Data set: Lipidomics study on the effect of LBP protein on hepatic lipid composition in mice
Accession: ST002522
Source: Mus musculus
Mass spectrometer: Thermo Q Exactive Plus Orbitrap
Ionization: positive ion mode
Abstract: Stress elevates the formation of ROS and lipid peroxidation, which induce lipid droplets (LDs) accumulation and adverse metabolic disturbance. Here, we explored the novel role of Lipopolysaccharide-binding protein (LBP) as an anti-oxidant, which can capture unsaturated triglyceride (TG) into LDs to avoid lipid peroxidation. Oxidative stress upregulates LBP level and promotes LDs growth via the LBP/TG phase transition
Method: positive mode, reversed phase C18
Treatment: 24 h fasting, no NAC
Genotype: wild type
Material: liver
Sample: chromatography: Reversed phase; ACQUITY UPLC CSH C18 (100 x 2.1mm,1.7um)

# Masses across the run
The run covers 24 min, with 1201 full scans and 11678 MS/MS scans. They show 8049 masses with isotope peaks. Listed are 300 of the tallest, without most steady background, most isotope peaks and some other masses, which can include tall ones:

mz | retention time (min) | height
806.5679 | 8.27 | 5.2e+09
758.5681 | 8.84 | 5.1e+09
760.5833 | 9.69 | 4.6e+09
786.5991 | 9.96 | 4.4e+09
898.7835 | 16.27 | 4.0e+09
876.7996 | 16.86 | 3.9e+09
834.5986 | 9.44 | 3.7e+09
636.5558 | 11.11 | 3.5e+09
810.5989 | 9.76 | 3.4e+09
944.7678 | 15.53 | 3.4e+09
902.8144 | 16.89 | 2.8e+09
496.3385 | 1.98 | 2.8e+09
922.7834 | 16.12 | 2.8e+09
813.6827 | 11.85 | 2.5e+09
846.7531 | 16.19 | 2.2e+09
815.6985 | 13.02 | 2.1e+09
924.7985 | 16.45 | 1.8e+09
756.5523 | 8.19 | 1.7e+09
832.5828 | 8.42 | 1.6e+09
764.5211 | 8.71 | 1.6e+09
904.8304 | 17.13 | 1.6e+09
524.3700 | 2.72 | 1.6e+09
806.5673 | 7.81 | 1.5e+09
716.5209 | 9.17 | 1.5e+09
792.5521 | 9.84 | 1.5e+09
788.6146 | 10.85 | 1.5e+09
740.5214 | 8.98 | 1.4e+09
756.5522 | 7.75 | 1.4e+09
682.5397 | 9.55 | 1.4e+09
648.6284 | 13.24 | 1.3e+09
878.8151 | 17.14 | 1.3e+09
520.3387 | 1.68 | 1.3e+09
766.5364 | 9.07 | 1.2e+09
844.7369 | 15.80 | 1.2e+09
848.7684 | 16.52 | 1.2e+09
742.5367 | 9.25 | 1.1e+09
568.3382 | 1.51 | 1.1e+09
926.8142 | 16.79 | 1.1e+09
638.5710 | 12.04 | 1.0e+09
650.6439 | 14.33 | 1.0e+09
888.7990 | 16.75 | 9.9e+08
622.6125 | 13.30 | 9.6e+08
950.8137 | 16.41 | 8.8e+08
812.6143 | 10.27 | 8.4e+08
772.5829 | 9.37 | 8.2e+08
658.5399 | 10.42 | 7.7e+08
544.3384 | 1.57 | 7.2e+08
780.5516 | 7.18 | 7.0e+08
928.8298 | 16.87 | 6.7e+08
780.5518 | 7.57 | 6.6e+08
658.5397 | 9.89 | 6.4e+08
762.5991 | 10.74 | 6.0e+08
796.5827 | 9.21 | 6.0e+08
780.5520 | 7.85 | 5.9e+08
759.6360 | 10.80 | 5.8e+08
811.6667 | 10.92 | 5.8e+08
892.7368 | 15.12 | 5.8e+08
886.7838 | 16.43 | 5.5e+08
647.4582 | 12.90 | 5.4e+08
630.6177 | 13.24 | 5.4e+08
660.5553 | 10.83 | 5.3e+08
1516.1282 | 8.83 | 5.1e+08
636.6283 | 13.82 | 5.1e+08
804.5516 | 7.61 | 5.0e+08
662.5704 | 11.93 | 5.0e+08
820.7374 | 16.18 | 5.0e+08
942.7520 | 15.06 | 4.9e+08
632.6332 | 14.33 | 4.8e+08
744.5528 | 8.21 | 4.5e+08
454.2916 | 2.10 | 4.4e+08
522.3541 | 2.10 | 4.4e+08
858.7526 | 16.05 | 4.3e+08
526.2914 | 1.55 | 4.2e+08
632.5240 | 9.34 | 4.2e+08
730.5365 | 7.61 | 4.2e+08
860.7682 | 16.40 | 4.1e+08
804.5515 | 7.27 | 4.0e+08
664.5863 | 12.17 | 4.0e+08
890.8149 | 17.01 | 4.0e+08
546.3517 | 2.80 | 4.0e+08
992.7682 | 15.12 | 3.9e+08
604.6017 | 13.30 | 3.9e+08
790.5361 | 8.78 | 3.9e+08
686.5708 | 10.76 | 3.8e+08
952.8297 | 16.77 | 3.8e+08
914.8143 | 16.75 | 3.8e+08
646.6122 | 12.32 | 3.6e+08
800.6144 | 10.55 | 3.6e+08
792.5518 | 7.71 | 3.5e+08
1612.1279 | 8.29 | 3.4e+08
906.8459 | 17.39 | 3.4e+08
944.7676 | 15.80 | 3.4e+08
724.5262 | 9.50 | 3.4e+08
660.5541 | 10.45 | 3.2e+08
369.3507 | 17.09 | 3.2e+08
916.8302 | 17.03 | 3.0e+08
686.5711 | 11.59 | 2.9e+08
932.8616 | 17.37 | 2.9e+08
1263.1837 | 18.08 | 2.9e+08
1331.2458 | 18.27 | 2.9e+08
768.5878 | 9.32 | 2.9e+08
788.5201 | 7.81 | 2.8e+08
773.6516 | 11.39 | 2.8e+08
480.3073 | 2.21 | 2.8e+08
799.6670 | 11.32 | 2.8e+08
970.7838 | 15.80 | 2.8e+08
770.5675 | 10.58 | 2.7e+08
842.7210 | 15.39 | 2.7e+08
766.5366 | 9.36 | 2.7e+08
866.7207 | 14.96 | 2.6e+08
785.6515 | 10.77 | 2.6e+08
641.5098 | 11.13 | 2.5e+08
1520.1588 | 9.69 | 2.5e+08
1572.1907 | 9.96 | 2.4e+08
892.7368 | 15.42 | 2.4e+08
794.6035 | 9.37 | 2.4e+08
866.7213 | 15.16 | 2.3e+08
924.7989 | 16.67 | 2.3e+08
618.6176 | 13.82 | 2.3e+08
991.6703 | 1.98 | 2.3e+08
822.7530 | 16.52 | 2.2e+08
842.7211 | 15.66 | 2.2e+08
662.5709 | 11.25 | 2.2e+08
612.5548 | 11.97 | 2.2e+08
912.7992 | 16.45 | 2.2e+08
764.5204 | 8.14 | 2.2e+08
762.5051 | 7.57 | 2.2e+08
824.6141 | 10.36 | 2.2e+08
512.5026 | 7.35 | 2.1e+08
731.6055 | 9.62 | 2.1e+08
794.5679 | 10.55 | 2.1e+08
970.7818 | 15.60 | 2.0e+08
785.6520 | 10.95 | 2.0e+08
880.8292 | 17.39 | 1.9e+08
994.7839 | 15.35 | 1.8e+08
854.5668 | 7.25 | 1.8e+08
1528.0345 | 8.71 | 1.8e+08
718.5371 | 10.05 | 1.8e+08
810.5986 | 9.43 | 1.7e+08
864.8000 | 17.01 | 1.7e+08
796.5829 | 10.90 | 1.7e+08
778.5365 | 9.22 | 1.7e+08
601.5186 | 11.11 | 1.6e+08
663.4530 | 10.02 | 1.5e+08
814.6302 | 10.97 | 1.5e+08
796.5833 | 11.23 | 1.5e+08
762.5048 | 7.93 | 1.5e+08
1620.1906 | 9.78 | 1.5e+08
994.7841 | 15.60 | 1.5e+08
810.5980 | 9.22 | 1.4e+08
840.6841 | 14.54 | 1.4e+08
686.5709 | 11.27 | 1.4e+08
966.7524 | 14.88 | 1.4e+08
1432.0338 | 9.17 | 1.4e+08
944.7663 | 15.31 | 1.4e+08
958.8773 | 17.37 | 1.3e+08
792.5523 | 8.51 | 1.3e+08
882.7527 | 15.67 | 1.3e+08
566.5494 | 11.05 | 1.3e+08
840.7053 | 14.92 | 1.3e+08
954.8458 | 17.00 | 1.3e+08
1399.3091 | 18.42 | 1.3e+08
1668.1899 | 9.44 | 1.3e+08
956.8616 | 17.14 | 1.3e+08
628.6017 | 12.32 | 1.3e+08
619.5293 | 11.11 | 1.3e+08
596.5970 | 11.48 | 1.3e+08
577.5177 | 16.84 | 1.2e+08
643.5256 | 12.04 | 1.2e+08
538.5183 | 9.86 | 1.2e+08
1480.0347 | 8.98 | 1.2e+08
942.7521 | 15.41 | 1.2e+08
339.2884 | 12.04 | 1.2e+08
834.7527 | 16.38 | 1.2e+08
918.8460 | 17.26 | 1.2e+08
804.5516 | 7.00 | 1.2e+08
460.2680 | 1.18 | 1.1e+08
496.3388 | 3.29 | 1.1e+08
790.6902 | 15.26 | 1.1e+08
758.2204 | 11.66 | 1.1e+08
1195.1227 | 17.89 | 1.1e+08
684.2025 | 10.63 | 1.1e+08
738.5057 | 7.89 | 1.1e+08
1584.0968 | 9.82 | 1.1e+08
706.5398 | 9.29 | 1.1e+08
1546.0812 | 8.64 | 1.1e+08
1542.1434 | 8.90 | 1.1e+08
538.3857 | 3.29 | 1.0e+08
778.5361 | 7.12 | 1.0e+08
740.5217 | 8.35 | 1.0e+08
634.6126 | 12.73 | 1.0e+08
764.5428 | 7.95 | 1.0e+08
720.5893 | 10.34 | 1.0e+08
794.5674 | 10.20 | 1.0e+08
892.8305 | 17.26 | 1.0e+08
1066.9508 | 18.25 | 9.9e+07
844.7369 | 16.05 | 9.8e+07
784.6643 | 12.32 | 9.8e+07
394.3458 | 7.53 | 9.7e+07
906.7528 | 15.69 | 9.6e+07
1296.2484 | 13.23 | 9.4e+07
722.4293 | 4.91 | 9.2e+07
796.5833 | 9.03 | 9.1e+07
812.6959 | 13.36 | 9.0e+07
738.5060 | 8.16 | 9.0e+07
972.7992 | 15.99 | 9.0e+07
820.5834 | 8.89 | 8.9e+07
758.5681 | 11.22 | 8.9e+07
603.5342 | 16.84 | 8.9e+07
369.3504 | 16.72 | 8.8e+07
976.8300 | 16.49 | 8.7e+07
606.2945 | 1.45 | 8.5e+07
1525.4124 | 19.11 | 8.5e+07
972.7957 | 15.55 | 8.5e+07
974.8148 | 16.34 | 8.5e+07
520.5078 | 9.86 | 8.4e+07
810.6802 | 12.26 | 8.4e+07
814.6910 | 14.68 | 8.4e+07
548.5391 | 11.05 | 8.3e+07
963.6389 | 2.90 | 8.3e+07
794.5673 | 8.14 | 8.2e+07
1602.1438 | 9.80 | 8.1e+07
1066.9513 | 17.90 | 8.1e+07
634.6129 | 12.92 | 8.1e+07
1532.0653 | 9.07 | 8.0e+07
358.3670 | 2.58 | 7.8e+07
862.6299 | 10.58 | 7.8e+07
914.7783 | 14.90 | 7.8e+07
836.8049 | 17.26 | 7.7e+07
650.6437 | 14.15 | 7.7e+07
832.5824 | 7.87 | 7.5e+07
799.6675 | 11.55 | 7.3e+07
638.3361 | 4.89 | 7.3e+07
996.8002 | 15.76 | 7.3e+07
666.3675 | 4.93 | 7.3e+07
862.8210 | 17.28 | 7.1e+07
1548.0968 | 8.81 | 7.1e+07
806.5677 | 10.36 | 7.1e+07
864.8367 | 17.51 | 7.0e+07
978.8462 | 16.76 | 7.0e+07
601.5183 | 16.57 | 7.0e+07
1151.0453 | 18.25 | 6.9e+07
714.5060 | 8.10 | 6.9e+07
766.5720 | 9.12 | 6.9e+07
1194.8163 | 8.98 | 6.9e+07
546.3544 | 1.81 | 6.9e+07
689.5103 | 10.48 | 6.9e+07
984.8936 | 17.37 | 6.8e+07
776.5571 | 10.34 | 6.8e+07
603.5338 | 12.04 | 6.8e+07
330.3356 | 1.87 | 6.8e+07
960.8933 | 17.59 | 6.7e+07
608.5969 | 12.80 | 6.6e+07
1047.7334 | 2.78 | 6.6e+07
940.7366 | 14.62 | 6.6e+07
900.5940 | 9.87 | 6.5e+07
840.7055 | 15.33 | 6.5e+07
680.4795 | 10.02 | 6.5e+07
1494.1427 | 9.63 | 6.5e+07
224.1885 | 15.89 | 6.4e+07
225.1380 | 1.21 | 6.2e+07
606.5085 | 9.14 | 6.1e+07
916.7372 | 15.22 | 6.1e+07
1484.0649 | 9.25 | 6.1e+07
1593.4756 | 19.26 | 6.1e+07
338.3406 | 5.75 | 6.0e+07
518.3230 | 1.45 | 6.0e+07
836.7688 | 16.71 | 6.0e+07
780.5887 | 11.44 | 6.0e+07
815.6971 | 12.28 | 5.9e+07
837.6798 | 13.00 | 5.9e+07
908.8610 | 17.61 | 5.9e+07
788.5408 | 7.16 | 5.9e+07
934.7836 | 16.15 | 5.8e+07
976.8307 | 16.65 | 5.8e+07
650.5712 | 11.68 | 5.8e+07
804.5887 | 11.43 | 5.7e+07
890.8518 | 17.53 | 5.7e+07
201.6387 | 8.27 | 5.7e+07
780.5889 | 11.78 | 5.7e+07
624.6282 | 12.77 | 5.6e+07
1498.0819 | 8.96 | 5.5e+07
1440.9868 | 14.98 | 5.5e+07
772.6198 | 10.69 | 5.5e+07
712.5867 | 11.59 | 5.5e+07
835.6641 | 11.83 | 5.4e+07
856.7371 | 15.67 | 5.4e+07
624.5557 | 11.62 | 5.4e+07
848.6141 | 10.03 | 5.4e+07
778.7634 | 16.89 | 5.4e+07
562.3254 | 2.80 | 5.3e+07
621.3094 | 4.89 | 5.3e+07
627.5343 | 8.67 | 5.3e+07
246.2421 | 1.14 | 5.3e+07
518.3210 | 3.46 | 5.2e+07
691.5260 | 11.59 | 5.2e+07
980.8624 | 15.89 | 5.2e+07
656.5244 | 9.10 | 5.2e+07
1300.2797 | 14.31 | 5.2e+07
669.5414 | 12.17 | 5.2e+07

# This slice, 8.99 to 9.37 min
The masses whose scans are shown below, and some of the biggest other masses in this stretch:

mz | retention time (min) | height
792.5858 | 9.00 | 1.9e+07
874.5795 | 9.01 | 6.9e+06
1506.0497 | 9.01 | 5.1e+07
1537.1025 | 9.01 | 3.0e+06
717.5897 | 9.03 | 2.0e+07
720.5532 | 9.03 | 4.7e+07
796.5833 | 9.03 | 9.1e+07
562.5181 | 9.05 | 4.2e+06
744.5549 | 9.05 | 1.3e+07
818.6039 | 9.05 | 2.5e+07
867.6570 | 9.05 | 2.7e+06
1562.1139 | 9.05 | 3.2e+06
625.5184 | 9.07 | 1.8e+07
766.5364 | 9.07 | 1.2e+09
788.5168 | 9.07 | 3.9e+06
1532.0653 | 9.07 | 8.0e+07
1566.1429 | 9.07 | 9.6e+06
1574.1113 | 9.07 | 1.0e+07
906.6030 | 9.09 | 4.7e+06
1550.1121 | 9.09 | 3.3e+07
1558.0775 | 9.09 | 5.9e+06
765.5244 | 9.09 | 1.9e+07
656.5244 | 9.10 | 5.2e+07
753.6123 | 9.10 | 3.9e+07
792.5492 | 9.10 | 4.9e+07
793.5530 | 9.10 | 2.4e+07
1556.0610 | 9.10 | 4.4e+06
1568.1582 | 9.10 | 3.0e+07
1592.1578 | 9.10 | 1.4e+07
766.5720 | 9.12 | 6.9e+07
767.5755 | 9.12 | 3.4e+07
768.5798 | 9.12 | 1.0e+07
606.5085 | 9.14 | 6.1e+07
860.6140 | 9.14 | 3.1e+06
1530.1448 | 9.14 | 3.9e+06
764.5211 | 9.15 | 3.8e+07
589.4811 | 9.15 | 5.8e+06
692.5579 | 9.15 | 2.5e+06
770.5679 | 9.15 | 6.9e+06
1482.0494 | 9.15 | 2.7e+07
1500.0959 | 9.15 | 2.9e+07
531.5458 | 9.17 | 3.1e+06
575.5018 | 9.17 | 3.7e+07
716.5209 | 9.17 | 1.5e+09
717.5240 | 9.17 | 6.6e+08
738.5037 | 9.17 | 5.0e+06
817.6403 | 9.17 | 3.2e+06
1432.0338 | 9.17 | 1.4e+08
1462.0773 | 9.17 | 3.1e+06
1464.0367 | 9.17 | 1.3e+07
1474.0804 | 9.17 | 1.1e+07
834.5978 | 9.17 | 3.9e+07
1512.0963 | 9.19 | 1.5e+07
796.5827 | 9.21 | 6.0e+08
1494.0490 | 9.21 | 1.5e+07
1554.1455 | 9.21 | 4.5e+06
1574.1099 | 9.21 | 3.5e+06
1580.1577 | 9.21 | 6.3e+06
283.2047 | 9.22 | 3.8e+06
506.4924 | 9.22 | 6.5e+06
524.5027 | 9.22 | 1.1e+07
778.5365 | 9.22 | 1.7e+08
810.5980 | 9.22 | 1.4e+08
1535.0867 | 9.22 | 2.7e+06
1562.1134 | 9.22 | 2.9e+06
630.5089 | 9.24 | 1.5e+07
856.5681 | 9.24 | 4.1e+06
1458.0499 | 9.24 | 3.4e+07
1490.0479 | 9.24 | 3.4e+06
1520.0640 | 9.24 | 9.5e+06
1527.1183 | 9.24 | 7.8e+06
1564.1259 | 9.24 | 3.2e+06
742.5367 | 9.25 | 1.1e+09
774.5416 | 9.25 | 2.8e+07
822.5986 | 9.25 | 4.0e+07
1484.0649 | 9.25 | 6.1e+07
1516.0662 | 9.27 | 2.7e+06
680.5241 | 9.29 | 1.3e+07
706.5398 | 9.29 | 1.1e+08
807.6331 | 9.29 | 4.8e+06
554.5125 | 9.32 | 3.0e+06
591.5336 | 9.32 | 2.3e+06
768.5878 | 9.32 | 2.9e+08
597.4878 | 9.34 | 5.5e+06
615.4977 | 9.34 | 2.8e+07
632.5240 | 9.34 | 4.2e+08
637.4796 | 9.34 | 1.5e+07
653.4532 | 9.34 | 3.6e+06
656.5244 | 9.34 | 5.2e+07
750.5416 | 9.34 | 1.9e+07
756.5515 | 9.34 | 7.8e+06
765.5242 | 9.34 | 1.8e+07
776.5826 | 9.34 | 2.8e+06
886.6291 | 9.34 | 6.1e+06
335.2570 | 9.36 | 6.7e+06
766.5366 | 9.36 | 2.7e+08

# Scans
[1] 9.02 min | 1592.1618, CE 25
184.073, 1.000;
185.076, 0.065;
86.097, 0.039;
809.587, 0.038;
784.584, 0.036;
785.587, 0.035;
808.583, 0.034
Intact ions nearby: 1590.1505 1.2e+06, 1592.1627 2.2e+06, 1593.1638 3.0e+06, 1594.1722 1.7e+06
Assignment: Tentative composition C90H165N2O16P2+.

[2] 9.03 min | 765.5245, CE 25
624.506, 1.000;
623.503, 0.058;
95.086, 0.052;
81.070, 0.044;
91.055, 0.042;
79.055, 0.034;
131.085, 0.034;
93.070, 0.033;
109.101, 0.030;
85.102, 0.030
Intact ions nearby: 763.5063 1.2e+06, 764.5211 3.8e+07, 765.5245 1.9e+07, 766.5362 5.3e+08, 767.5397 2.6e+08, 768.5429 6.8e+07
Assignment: The ion is C43H75NO8P+. (p = 0.96) Likely class: Glycerophospholipids. What was isolated is the M+1 isotope of that ion.

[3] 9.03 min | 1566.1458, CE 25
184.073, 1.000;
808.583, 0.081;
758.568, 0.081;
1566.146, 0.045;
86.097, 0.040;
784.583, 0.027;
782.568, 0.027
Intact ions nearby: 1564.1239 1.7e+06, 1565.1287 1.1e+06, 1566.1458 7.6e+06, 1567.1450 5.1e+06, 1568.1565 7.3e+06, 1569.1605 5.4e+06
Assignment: Tentative composition C86H164N2NaO16P2+.

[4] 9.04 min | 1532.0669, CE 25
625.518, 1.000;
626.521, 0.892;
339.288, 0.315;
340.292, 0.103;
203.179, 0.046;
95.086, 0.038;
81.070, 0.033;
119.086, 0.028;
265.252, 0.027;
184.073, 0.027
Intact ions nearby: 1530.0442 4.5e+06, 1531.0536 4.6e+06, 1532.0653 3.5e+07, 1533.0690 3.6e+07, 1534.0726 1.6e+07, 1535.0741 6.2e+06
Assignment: The ion is C86H153N2O16P2+. This ion alone may not settle the call. Some main peaks are unassigned, so the spectrum may be mixed.

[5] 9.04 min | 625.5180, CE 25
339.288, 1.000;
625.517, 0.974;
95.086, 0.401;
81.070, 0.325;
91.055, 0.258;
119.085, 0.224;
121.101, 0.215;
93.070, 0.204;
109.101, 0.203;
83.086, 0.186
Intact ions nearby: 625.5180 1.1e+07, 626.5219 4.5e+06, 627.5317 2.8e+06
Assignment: Assigned ions: 119.085 C9H11+, 95.086 C7H11+, 91.055 C7H7+, 81.070 C6H9+. The ion is C41H69O4+. (p = 0.98) Likely class: Glycerolipids.

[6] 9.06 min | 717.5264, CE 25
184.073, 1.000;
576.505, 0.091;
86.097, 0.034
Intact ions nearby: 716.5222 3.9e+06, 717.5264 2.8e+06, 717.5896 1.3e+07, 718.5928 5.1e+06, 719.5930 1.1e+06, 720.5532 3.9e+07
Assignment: Tentative composition C39H75NO8P+. What was isolated is the M+1 isotope of that ion. (p = 0.74) The spectrum may be mixed.

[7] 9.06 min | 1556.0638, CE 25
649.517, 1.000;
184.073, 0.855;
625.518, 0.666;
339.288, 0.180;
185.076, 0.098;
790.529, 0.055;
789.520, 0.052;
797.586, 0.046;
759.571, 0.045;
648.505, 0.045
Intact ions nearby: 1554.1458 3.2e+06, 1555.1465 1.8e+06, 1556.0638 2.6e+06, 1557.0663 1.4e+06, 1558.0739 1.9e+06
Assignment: The ion is C88H153N2O16P2+. This ion alone may not settle the call. Some main peaks are unassigned, so the spectrum may be mixed.

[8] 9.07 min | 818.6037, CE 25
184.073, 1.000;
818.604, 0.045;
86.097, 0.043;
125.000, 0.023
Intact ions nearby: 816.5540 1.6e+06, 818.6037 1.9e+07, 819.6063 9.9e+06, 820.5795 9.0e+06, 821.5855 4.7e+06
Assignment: Fragment formulas: 184.073 C5H15NO4P+, 86.097 C5H12N+. C48H85NO7P+; most likely C48H84NO7P as [M+H]+. No structure assigned. (p = 0.89) Likely class: Glycerophospholipids.

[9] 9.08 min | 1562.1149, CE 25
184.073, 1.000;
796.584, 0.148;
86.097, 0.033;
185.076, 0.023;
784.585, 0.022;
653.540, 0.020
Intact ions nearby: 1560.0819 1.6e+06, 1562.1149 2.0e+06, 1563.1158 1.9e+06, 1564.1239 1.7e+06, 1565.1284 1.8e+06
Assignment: Probably PE 38:3, C43H80NO8P, as [2M+Na]+. This ion alone may not settle the call. (p = 0.73)

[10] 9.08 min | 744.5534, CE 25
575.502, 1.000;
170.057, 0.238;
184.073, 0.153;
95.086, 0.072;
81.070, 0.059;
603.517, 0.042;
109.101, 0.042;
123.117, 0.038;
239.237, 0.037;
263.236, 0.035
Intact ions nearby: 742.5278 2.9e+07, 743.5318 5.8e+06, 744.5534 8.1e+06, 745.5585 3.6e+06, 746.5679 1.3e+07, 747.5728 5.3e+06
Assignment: Fragment formulas: 575.502 C37H67O4+, 184.073 C5H15NO4P+, 170.057 C4H13NO4P+. C41H79NO8P+; most likely C41H78NO8P as [M+H]+. No structure assigned. (p = 0.98). Likely class: Glycerophospholipids.
Ranked candidates for C41H78NO8P [M+H]+: CCCCCC=CCC=CCCCCCCCC(=O)OC(COC(=O)CCCCCCCCCCCCCCC)COP(=O)(O)OCCN(C)C 19%; CCCCCC=CCC=CCCCCCCCC(=O)OCC(COP(=O)(O)OCCN(C)C)OC(=O)CCCCCCCCCCCCCCC 18%; CCCCC=CCCCCCCCC(=O)OCC(COP(=O)(O)OCCN(C)C)OC(=O)CCCCCCCCCC=CCCCCCCCC 5%; not listed 58%

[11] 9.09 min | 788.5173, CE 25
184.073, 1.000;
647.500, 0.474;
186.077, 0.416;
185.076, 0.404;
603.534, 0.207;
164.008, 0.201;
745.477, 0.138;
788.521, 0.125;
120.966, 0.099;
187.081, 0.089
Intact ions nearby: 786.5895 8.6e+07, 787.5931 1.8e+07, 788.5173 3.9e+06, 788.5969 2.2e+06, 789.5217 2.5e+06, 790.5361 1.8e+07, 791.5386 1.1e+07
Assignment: Appears at about the same time as scan 10, and together they fit one molecule, C41H78NO8P, as [M+H]+ there and [M+2Na-H]+ here. From this scan alone: Precursor loses C2H8NO4P to 647.500. Peaks explained: 186.077 C8H12NO4+, 164.008 C2H8NNaO4P+. Tentative composition C43H76NNaO8P+. (p = 0.66)

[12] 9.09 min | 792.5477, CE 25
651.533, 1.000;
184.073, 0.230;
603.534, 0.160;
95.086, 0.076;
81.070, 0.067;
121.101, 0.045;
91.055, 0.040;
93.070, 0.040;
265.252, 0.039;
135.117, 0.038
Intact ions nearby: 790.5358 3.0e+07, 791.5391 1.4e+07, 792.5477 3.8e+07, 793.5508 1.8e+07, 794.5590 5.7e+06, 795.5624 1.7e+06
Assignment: Precursor loses C2H8NO4P to 651.533. Assigned product ions: 603.534 C39H71O4+, 184.073 C5H15NO4P+, 95.086 C7H11+, 81.070 C6H9+. The ion is C45H79NO8P+.

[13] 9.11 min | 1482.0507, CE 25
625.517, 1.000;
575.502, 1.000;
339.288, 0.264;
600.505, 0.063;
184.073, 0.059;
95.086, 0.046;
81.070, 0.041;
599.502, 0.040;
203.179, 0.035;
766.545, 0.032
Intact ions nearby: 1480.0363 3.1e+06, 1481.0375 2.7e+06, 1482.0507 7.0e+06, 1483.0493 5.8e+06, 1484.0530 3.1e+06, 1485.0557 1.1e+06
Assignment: Tentative composition C80H152N2NaO16P2+. This ion alone may not settle the call. Some main peaks are unassigned, so the spectrum may be mixed.

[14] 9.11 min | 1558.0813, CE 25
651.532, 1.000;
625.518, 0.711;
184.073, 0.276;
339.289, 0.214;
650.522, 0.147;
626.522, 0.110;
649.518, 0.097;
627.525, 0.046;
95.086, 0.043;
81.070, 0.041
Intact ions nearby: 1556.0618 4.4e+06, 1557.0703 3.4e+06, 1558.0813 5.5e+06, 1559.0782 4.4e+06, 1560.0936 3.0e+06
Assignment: Tentative composition C86H156N2NaO16P2+. This ion alone may not settle the call. Some main peaks are unassigned, so the spectrum may be mixed.

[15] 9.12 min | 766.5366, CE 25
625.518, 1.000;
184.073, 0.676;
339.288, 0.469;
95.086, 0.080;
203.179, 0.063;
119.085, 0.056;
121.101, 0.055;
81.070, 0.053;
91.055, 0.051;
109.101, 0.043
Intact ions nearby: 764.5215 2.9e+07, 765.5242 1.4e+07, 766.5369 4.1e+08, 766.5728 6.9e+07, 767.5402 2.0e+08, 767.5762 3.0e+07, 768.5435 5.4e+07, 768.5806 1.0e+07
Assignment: Comes out with scan 10, and together they fit one molecule, C41H78NO8P, as [M+H]+ there and [M+Na]+ here. From this scan alone: Precursor loses C2H8NO4P to 625.518. Peaks explained: 203.179 C15H23+, 184.073 C5H15NO4P+, 95.086 C7H11+. The ion is C43H77NO8P+.

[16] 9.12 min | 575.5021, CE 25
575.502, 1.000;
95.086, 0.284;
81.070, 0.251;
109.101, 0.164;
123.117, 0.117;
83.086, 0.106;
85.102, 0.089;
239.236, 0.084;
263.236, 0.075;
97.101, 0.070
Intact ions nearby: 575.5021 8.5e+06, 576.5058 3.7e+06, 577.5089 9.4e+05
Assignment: Tentative composition C37H67O4+. The call may need more than this one scan. (p = 0.81)

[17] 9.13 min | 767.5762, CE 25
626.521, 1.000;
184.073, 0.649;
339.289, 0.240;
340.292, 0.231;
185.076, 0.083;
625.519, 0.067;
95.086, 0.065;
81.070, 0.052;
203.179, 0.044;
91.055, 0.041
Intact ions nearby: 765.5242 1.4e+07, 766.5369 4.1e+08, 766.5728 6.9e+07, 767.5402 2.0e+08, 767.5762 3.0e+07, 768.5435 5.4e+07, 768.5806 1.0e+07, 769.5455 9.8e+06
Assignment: The ion is C44H81NO7P+. (p = 0.98) Likely class: Glycerophospholipids. What was isolated is the M+1 isotope of that ion. The spectrum may be mixed.

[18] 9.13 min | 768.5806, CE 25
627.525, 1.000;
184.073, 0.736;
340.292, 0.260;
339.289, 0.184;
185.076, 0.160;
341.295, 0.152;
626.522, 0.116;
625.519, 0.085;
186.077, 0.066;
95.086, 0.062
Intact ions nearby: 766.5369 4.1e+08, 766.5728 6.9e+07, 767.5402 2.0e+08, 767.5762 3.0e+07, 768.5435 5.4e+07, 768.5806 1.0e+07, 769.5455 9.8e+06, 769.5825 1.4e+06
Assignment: Tentative composition C44H81NO7P+. What was isolated is the M+2 isotope of that ion. (p = 0.82) The spectrum may be mixed.

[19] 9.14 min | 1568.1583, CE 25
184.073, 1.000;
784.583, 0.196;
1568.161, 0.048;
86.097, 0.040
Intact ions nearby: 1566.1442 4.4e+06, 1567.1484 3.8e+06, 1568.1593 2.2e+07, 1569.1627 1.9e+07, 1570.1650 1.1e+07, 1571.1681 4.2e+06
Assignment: Probably PC 36:3, C44H82NO8P, as [2M+H]+. This ion alone may not settle the call. (p = 0.77)

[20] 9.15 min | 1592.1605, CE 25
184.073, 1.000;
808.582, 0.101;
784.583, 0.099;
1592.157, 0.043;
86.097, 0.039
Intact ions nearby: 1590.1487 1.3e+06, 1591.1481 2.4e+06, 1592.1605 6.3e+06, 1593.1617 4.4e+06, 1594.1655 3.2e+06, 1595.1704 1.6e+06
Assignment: Tentative composition C90H165N2O16P2+.

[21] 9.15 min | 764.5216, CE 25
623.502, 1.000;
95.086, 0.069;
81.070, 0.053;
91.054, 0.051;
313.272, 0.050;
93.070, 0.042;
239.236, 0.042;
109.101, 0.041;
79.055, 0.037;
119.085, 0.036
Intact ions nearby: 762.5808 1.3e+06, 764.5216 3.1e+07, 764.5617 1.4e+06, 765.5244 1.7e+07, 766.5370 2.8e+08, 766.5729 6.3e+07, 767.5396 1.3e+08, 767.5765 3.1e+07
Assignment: Fragment formulas: 95.086 C7H11+, 81.070 C6H9+. phosphatidylethanolamine; PE 38:6; C43H74NO8P; [M+H]+.

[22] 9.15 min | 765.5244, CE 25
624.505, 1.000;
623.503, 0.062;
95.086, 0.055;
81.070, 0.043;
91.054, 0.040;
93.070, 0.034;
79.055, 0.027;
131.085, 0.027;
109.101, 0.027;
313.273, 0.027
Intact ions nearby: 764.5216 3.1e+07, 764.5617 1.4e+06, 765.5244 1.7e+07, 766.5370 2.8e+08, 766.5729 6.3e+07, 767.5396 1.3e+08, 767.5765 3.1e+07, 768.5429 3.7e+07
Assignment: The ion is C43H75NO8P+. (p = 0.91) Likely class: Glycerophospholipids. What was isolated is the M+1 isotope of that ion.

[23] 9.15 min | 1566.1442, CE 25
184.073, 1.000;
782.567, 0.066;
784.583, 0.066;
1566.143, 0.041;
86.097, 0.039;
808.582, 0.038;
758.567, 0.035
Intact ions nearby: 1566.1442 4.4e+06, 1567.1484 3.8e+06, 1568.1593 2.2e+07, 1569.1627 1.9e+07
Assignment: Tentative composition C86H164N2NaO16P2+.

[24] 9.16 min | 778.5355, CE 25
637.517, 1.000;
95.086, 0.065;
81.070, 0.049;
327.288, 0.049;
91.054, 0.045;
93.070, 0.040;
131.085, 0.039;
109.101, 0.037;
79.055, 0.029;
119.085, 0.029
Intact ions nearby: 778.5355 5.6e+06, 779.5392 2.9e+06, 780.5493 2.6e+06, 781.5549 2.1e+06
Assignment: Peaks explained: 95.086 C7H11+, 81.070 C6H9+. Level 3: PE 39:6 | C44H76NO8P | [M+H]+. Sum composition; the individual chains are not resolved.

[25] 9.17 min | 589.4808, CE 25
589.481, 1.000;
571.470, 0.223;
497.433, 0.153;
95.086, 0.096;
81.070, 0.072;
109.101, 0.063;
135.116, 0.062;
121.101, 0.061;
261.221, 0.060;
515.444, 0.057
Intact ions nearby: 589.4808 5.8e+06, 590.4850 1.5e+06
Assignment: Fragment formulas: 95.086 C7H11+, 81.070 C6H9+. The ion is C37H65O5+. (p = 0.99) Likely class: Glycerolipids.

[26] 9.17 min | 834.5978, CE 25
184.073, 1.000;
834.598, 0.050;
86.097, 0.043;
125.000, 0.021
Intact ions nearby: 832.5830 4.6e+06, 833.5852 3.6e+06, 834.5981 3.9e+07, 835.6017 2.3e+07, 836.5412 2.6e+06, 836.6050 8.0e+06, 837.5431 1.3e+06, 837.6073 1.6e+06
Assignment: Assigned ions: 184.073 C5H15NO4P+, 86.097 C5H12N+. C48H85NO8P+; most likely C48H84NO8P as [M+H]+. No structure assigned. (p = 1.00) Likely class: Glycerophospholipids.

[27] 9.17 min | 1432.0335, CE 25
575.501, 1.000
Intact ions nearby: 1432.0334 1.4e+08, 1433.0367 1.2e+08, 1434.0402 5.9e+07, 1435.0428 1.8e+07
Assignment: The ion is C78H149N2O16P2+. This ion alone may not settle the call. Some main peaks are unassigned, so the spectrum may be mixed.

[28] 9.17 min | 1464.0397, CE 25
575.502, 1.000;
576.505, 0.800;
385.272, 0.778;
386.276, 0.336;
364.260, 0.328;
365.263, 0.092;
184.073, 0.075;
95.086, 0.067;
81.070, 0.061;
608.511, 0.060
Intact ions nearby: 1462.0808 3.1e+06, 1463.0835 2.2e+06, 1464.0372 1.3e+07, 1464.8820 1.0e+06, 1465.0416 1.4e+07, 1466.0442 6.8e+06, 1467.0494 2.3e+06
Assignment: Small ions: 95.086 C7H11+, 81.070 C6H9+. No formula scored well. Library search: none.

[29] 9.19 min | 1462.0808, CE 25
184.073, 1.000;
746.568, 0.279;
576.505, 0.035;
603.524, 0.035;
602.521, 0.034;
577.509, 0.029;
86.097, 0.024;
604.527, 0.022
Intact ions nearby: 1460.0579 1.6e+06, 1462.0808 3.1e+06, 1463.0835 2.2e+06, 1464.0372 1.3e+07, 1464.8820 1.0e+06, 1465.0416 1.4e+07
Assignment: Probably PC 31:0, C39H78NO8P, as [2M+Na]+. This ion alone may not settle the call. (p = 0.71)

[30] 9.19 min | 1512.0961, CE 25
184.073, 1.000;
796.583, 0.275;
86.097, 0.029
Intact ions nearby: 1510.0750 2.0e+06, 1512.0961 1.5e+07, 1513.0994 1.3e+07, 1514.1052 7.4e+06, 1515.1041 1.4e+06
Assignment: Probably PC 34:3, C42H78NO8P, as [2M+H]+. This ion alone may not settle the call. (p = 0.85)

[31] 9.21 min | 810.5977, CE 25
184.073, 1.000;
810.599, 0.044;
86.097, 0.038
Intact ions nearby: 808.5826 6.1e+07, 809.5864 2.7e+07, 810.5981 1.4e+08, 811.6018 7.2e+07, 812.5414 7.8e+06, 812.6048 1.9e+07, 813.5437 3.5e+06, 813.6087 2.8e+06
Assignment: C46H85NO8P+; most likely C46H84NO8P as [M+H]+. No structure assigned. (p = 0.92) Likely class: Glycerophospholipids.

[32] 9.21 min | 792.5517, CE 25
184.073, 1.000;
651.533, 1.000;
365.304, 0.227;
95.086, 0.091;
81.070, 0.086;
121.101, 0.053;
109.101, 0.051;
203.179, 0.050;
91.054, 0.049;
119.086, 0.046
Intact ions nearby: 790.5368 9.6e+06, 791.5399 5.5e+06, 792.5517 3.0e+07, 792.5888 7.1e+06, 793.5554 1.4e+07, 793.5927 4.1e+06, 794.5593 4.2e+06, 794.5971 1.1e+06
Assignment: Precursor loses C2H8NO4P to 651.533. The ion is C45H79NO8P+. (p = 0.97) Likely class: Glycerophospholipids. A better scan would help confirm this.

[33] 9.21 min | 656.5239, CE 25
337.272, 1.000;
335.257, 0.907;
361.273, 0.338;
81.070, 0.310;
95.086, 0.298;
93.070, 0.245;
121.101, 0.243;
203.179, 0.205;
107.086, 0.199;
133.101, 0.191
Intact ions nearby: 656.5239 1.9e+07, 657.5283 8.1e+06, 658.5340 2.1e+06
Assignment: Peaks explained: 361.273 C23H37O3+, 335.257 C21H35O3+, 81.070 C6H9+. [M+NH4]+ of DG 38:7, C41H66O5 (rule-based lipid annotation).

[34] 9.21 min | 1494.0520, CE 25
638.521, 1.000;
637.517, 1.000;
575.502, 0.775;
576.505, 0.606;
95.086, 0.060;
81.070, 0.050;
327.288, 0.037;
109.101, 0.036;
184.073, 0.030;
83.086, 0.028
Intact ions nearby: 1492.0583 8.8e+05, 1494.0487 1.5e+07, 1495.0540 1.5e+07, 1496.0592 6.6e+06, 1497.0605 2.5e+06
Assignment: Small ions: 95.086 C7H11+, 81.070 C6H9+. No formula scored well. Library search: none.

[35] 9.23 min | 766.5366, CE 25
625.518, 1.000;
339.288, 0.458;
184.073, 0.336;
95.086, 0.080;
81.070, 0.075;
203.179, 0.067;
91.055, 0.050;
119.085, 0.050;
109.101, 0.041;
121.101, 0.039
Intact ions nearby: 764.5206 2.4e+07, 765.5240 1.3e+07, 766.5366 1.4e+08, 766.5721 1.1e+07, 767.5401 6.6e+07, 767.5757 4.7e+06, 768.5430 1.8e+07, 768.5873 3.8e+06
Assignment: Elutes with scan 10, and the two masses fit one molecule, C41H78NO8P, as [M+H]+ there and [M+Na]+ here. From this scan alone: Precursor loses C2H8NO4P to 625.518. Assigned product ions: 339.288 C21H39O3+, 203.179 C15H23+, 184.073 C5H15NO4P+, 95.086 C7H11+, 91.055 C7H7+, 81.070 C6H9+. The ion is C43H77NO8P+.

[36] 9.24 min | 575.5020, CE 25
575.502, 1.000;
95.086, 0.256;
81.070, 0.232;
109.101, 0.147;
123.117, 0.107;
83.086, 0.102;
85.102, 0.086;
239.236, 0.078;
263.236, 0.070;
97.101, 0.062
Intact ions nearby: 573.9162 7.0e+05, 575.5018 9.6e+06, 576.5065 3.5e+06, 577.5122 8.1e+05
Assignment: Tentative composition C37H67O4+. The call may need more than this one scan. (p = 0.77)

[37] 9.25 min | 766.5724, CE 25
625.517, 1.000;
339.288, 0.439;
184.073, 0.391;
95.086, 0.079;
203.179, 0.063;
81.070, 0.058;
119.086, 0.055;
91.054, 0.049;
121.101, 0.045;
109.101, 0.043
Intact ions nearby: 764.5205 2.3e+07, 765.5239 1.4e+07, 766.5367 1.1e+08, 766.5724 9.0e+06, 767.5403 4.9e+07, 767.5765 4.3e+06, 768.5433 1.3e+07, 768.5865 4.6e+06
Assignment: Fragment formulas: 203.179 C15H23+, 184.073 C5H15NO4P+, 95.086 C7H11+. The ion is C44H81NO7P+. (p = 0.90) Likely class: Glycerophospholipids.

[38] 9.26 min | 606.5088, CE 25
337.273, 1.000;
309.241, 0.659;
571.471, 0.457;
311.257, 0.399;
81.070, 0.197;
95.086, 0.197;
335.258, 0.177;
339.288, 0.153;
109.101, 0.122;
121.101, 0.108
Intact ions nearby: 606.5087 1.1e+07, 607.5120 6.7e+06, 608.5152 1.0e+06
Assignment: Fragments: 571.471 C37H63O4+, 335.258 C21H35O3+, 95.086 C7H11+, 81.070 C6H9+. DG 34:4, C37H64O5, [M+NH4]+; diacylglycerol by its class-specific fragments.

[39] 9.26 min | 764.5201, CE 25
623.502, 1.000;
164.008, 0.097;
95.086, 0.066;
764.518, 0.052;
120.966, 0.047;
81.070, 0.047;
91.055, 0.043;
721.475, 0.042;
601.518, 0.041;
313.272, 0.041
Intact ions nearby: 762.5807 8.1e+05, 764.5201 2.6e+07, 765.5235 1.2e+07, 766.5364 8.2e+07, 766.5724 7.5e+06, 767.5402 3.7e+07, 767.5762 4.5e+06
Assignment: Precursor loses C2H8NO4P to 623.502. Fragments: 601.518 C39H69O4+, 95.086 C7H11+, 91.055 C7H7+, 81.070 C6H9+. The ion is C43H75NO8P+.

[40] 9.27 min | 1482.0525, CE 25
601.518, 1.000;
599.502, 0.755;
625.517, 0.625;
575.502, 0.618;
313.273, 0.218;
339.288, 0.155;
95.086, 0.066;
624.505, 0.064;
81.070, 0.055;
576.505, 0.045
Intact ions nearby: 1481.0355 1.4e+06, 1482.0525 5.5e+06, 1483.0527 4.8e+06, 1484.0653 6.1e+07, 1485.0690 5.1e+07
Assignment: Tentative composition C80H152N2NaO16P2+. This ion alone may not settle the call. Some main peaks are unassigned, so the spectrum may be mixed.

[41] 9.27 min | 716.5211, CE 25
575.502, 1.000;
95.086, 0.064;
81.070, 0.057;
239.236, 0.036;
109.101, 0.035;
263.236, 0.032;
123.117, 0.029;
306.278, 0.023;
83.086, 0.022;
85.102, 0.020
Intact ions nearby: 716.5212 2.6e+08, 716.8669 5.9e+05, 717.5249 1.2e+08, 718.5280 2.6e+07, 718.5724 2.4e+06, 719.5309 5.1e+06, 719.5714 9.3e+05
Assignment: Peaks explained: 575.502 C37H67O4+, 95.086 C7H11+, 81.070 C6H9+. Level 3: PE 34:2 | C39H74NO8P | [M+H]+.

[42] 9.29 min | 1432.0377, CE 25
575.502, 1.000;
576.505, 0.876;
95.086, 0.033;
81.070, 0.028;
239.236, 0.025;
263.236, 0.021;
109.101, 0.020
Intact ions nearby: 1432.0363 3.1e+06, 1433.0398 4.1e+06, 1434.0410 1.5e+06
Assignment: Comes out with scan 41, and the two masses fit one molecule, C39H74NO8P, as [M+H]+ there and [2M+H]+ here. So this ion is probably C78H149N2O16P2+.

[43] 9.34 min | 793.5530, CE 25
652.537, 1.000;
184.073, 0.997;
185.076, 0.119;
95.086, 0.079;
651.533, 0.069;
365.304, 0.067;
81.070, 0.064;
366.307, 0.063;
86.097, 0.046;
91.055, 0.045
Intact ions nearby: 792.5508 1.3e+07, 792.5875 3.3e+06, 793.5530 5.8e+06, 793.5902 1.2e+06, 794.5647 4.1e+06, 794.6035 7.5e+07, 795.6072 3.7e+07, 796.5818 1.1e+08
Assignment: Precursor loses C2H8NO4P to 652.537. The ion is C45H79NO8P+. (p = 0.96) Likely class: Glycerophospholipids. What was isolated is the M+1 isotope of that ion.

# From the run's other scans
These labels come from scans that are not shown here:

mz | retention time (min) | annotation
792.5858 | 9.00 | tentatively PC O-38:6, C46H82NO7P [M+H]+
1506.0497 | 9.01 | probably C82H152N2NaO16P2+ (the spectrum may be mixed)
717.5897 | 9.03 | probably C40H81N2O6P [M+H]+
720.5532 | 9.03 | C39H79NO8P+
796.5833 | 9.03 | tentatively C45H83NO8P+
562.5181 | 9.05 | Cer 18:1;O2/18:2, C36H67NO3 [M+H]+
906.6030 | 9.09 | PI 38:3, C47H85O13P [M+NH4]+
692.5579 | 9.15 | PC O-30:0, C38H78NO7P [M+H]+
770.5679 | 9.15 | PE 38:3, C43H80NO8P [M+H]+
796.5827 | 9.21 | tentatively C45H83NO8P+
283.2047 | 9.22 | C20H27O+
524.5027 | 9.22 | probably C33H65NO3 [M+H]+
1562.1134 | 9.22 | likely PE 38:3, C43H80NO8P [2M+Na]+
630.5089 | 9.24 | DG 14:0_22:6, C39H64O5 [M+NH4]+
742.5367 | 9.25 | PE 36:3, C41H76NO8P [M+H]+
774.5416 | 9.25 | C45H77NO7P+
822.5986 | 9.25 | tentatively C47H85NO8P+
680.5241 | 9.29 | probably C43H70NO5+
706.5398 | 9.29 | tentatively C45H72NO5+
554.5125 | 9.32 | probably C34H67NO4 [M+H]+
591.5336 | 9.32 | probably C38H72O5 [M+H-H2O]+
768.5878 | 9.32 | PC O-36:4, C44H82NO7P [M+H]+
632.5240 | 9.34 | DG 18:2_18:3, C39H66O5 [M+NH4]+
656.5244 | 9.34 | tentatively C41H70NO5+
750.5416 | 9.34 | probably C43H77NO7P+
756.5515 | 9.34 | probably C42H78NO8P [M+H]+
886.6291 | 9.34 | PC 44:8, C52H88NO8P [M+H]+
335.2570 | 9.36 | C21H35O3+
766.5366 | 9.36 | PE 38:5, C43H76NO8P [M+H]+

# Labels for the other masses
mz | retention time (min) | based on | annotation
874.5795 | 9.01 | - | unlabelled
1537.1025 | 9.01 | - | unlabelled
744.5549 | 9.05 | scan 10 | probably C41H78NO8P [M+H]+
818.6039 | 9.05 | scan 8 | probably C48H84NO7P [M+H]+
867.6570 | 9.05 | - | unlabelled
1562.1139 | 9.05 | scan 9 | likely PE 38:3, C43H80NO8P [2M+Na]+
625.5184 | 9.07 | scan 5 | C41H69O4+
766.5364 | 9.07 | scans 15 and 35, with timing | probably C43H77NO8P+, though it may just be [M+Na]+ of the molecule that gives 744.5549 (C41H78NO8P)
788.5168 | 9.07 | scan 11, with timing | tentatively C43H76NNaO8P+, though it may just be [M+2Na-H]+ of the molecule that gives 744.5549 (C41H78NO8P)
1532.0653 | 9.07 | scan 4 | probably C86H153N2O16P2+ (the spectrum may be mixed)
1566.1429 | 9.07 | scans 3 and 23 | tentatively C86H164N2NaO16P2+
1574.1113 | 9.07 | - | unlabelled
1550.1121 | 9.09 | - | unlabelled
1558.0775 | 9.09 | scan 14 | tentatively C86H156N2NaO16P2+ (the spectrum may be mixed)
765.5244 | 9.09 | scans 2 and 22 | perhaps an isotope peak of C43H75NO8P+
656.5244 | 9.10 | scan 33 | DG 38:7, C41H66O5 [M+NH4]+
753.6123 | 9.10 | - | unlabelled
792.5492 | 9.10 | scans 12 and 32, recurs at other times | probably C45H79NO8P+ (perhaps background, or a peak's tail)
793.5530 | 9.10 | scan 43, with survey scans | probably an isotope peak of 792.5492
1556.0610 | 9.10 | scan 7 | probably C88H153N2O16P2+ (the spectrum may be mixed)
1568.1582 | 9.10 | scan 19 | likely PC 36:3, C44H82NO8P [2M+H]+
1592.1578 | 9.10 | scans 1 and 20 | tentatively C90H165N2O16P2+
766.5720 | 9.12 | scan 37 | C44H81NO7P+
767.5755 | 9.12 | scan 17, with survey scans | probably an isotope peak of 766.5720
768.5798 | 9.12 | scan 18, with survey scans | probably an isotope peak of 766.5720
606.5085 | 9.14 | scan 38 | DG 34:4, C37H64O5 [M+NH4]+
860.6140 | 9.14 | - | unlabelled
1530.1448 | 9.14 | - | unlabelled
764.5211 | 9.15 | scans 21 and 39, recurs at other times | PE 38:6, C43H74NO8P [M+H]+ (perhaps background, or a peak's tail)
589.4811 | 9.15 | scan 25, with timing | probably [M+H]+ of the molecule that gives 606.5085 (DG 34:4)
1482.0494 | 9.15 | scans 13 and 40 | tentatively C80H152N2NaO16P2+ (the spectrum may be mixed)
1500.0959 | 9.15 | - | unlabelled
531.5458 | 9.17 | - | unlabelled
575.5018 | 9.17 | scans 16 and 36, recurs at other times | tentatively C37H67O4+ (perhaps background, or a peak's tail)
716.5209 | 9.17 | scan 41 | PE 34:2, C39H74NO8P [M+H]+
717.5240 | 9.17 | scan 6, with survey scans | probably an isotope peak of 716.5209
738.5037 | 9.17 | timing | probably [M+Na]+ of the molecule that gives 716.5209 (PE 34:2)
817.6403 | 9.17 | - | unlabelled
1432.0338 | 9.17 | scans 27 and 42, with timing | probably [2M+H]+ of the molecule that gives 716.5209 (PE 34:2)
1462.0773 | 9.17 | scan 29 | likely PC 31:0, C39H78NO8P [2M+Na]+
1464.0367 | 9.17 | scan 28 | unlabelled
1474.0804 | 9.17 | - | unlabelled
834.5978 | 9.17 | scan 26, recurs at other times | probably C48H84NO8P [M+H]+ (perhaps background, or a peak's tail)
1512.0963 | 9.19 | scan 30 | likely PC 34:3, C42H78NO8P [2M+H]+
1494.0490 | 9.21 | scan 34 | unlabelled
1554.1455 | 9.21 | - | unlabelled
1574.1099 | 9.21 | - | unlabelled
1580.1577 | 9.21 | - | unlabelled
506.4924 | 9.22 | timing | probably [M+H-H2O]+ of the molecule that gives 524.5027 (C33H65NO3)
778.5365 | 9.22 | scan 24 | PE 39:6, C44H76NO8P [M+H]+
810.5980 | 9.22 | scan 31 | probably C46H84NO8P [M+H]+
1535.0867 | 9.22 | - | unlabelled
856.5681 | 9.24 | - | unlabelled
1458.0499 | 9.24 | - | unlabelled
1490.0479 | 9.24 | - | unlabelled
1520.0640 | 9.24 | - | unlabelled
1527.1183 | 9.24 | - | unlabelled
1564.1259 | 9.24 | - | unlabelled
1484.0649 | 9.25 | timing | probably [2M+H]+ of the molecule that gives 742.5367 (PE 36:3)
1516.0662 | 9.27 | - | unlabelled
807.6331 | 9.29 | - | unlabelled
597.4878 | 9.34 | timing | probably [M+H-H2O]+ of the molecule that gives 632.5240 (DG 18:2_18:3)
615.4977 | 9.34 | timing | probably [M+H]+ of the molecule that gives 632.5240 (DG 18:2_18:3)
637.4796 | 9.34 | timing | probably [M+Na]+ of the molecule that gives 632.5240 (DG 18:2_18:3)
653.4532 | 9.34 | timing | probably [M+K]+ of the molecule that gives 632.5240 (DG 18:2_18:3)
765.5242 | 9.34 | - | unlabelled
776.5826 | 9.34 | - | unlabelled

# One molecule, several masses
- At 9.14 min, 2 masses probably come from one molecule, DG 34:4 (C37H64O5): 606.5085 [M+NH4]+ and 589.4811 [M+H]+.
- At 9.17 min, 3 masses probably come from one molecule, PE 34:2 (C39H74NO8P): 716.5209 [M+H]+, 738.5037 [M+Na]+ and 1432.0338 [2M+H]+.
- At 9.22 min, 2 masses probably come from one molecule, C33H65NO3: 524.5027 [M+H]+ and 506.4924 [M+H-H2O]+.
- At 9.25 min, 2 masses probably come from one molecule, PE 36:3 (C41H76NO8P): 742.5367 [M+H]+ and 1484.0649 [2M+H]+.
- At 9.34 min, 5 masses probably come from one molecule, DG 18:2_18:3 (C39H66O5): 632.5240 [M+NH4]+, 615.4977 [M+H]+, 637.4796 [M+Na]+, 653.4532 [M+K]+ and 597.4878 [M+H-H2O]+.